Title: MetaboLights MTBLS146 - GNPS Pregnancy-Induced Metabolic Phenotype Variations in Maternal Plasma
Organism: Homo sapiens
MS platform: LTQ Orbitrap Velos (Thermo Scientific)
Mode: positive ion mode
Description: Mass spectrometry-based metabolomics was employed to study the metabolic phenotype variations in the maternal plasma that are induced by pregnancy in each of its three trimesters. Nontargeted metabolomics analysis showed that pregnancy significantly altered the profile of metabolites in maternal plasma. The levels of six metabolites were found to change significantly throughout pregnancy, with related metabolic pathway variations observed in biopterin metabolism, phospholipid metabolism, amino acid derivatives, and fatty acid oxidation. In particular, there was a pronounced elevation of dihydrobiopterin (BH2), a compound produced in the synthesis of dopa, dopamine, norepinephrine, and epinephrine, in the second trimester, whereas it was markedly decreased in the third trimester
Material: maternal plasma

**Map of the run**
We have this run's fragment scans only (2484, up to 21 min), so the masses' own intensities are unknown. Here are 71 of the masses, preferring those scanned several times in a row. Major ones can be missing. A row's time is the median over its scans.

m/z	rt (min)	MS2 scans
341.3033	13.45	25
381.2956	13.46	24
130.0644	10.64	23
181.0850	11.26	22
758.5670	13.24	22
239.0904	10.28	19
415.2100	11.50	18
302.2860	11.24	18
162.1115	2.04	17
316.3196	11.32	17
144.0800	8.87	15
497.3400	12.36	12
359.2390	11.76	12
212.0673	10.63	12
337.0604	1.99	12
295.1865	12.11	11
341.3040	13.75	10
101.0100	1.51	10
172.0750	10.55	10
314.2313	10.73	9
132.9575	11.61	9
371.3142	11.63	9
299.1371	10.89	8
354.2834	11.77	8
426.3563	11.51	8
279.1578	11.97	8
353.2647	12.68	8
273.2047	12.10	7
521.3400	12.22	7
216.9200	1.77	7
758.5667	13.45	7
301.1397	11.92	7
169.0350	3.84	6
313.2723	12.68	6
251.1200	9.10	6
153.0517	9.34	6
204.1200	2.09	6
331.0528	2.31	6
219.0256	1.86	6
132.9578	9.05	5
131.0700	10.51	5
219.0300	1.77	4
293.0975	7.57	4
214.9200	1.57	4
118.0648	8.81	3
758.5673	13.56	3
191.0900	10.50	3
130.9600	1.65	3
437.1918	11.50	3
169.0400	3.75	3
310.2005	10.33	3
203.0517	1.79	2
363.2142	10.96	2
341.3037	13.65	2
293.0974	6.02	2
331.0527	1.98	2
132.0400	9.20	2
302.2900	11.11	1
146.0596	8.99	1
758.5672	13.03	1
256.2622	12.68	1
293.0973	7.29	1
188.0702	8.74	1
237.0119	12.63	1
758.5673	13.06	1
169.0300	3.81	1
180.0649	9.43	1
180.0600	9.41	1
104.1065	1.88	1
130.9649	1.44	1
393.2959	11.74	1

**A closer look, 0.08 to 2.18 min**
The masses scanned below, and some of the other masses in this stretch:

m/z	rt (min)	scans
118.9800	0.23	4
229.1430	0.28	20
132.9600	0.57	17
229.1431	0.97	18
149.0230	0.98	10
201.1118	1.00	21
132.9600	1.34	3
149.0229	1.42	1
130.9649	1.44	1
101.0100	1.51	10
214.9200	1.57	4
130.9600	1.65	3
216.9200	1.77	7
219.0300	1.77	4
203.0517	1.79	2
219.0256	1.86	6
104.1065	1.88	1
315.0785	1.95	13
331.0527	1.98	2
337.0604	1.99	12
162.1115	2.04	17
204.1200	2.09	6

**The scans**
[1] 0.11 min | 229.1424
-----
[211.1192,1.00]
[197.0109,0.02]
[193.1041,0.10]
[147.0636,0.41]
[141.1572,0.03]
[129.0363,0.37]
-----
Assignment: The ion is C12H21O4+. A better scan would help confirm this. Much of the strong signal is not assigned to this ion.

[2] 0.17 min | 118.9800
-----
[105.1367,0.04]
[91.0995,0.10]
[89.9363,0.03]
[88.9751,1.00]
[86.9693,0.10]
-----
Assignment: Likely inorganic or metal-containing ion. (p = 0.65)

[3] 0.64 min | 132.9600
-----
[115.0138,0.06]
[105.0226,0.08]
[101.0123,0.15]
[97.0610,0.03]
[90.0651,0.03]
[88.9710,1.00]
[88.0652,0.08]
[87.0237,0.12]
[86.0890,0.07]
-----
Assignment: Likely inorganic or metal-containing ion. A better scan would help confirm this. (p = 0.78)

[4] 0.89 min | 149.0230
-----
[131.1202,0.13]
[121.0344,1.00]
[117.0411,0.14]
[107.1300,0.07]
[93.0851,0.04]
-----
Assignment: Tentative composition C8H5O3+. A better scan would help confirm this. Much of the strong signal is not assigned to this ion.

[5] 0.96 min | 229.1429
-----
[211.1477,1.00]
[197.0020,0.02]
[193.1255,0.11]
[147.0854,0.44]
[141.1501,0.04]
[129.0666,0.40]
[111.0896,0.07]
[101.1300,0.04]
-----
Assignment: Tentative composition C12H21O4+. A better scan would help confirm this. Much of the strong signal is not assigned to this ion.

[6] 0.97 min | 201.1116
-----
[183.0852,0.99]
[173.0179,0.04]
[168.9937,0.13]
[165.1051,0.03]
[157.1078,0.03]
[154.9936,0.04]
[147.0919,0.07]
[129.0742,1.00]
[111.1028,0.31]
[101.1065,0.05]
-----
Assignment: Tentative composition C10H17O4+. A better scan would help confirm this. Much of the strong signal is not assigned to this ion.

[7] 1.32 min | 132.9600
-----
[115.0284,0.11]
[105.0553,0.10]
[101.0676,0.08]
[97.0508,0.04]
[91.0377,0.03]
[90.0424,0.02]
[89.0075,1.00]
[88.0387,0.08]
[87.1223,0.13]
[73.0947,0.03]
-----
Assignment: Likely inorganic or metal-containing ion. A better scan would help confirm this. (p = 0.78)

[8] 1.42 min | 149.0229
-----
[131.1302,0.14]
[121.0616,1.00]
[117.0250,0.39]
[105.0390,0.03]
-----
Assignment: Tentative composition C8H5O3+. A better scan would help confirm this. Much of the strong signal is not assigned to this ion.

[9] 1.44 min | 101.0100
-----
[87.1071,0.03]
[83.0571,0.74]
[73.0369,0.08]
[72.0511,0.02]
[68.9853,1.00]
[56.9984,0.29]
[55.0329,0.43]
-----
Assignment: Likely inorganic or metal-containing ion. A better scan would help confirm this. (p = 0.72)

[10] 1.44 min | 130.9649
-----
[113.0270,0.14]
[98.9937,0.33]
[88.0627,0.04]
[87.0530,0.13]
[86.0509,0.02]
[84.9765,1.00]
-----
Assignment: Likely inorganic or metal-containing ion. A better scan would help confirm this. (p = 0.74)

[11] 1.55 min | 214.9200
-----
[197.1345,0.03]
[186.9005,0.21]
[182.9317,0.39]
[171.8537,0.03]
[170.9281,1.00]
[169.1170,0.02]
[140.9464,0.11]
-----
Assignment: Likely inorganic or metal-containing ion. (p = 0.80)

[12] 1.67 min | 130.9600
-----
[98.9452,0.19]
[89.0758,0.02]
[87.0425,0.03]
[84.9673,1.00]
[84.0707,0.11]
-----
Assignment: Likely inorganic or metal-containing ion. A better scan would help confirm this. (p = 0.78)

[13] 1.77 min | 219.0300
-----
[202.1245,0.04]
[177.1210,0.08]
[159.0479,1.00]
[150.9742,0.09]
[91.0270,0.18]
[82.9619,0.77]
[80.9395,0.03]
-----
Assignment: Likely inorganic or metal-containing ion. A better scan would help confirm this. (p = 0.78)

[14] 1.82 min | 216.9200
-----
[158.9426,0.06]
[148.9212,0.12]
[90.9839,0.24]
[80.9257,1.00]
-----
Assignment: Likely inorganic or metal-containing ion. A better scan would help confirm this. (p = 0.78)

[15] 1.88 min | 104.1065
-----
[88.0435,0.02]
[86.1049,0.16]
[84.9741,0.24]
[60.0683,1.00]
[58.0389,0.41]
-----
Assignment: The ion is C5H14NO+. A better scan would help confirm this. Much of the strong signal is not assigned to this ion.

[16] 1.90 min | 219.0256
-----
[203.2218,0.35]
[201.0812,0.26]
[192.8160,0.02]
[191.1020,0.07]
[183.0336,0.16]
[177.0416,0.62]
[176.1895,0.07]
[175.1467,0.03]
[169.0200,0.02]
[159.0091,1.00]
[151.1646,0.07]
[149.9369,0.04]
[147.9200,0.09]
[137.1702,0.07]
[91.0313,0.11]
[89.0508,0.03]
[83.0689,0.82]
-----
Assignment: Likely inorganic or metal-containing ion. A better scan would help confirm this. (p = 0.78)

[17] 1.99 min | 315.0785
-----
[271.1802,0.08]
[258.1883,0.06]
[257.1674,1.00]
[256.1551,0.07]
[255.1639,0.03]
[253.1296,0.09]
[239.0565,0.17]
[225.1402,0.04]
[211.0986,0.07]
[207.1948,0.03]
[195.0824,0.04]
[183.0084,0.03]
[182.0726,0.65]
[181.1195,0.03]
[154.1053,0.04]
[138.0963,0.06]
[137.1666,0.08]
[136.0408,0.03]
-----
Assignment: Tentative composition C10H16N2NaO8+. A better scan would help confirm this. Much of the strong signal is not assigned to this ion.

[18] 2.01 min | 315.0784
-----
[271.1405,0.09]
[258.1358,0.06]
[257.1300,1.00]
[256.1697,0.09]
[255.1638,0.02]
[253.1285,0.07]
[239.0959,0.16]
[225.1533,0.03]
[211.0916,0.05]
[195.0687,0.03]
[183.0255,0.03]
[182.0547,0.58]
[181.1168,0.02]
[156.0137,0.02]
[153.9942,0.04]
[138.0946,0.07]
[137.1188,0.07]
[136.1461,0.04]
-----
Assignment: Tentative composition C10H16N2NaO8+. A better scan would help confirm this. Much of the strong signal is not assigned to this ion.

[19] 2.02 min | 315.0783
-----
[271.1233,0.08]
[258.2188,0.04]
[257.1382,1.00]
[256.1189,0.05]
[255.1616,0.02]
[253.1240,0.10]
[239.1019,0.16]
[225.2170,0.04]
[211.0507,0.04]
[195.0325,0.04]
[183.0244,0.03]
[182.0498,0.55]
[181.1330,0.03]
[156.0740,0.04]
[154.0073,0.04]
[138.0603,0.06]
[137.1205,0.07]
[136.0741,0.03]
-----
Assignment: The ion is C10H16N2NaO8+. A better scan would help confirm this. Much of the strong signal is not assigned to this ion.

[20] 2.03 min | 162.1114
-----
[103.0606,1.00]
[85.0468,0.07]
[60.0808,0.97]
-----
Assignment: Tentative composition C7H16NO3+. Much of the strong signal is not assigned to this ion.

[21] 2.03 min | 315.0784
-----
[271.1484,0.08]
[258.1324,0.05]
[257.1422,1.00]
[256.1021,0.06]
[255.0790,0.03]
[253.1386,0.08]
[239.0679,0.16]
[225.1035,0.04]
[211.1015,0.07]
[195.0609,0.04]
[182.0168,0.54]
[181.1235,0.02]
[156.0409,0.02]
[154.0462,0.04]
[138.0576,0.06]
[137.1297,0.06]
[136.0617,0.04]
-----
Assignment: Tentative composition C10H16N2NaO8+. A better scan would help confirm this. Much of the strong signal is not assigned to this ion.

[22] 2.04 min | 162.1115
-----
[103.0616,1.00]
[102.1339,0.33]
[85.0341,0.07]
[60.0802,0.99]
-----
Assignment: Tentative composition C7H16NO3+. A better scan would help confirm this. (p = 0.83).
Assigned peaks: m/z 60.0802 C3H10N+

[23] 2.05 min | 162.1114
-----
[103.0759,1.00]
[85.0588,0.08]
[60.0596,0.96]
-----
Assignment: Tentative composition C7H16NO3+. (p = 0.58).
Assigned peaks: m/z 103.0759 C5H11O2+

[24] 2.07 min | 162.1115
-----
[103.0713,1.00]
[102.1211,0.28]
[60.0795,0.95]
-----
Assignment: The ion is C7H16NO3+. A better scan would help confirm this. Much of the strong signal is not assigned to this ion.

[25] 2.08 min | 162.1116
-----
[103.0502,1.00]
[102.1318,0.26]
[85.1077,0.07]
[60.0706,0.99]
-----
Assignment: Tentative composition C7H16NO3+. A better scan would help confirm this. Much of the strong signal is not assigned to this ion.

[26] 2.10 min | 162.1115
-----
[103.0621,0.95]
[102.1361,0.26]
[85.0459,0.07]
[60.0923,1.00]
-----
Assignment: Tentative composition C7H16NO3+. A better scan would help confirm this. Much of the strong signal is not assigned to this ion.

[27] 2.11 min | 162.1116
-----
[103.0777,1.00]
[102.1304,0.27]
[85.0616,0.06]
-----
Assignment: Tentative composition C7H16NO3+. A better scan would help confirm this. Much of the strong signal is not assigned to this ion.

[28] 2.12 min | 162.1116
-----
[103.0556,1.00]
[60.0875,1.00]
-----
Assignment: Tentative composition C7H16NO3+. Much of the strong signal is not assigned to this ion.

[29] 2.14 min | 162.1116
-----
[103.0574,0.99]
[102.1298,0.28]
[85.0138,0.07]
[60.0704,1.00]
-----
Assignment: Tentative composition C7H16NO3+. A better scan would help confirm this. Much of the strong signal is not assigned to this ion.

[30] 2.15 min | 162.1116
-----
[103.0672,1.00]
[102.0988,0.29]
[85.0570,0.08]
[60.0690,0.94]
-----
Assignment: Tentative composition C7H16NO3+. A better scan would help confirm this. Much of the strong signal is not assigned to this ion.

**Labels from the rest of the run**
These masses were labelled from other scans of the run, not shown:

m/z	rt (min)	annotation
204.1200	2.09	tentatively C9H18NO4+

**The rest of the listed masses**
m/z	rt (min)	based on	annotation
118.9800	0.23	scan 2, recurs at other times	probably an inorganic or metal-containing ion (perhaps background, or a peak's tail)
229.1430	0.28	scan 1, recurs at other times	probably C12H21O4+ (the spectrum may be mixed) (perhaps background, or a peak's tail)
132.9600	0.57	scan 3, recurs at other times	probably an inorganic or metal-containing ion (perhaps background, or a peak's tail)
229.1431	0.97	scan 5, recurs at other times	tentatively C12H21O4+ (the spectrum may be mixed) (perhaps background, or a peak's tail)
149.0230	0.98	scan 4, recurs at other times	tentatively C8H5O3+ (the spectrum may be mixed) (perhaps background, or a peak's tail)
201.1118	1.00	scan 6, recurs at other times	tentatively C10H17O4+ (the spectrum may be mixed) (perhaps background, or a peak's tail)
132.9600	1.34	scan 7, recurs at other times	probably an inorganic or metal-containing ion (perhaps background, or a peak's tail)
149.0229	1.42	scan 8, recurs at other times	tentatively C8H5O3+ (the spectrum may be mixed) (perhaps background, or a peak's tail)
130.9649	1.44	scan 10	probably an inorganic or metal-containing ion
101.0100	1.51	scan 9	probably an inorganic or metal-containing ion
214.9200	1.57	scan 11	probably an inorganic or metal-containing ion
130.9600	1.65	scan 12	probably an inorganic or metal-containing ion
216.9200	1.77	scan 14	probably an inorganic or metal-containing ion
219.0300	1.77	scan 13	probably an inorganic or metal-containing ion
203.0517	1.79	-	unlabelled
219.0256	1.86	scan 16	probably an inorganic or metal-containing ion
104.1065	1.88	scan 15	probably C5H14NO+ (the spectrum may be mixed)
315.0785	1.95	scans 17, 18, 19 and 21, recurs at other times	tentatively C10H16N2NaO8+ (the spectrum may be mixed) (perhaps background, or a peak's tail)
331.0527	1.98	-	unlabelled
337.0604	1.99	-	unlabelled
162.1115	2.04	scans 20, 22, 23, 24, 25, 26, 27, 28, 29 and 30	tentatively C7H16NO3+ (the spectrum may be mixed)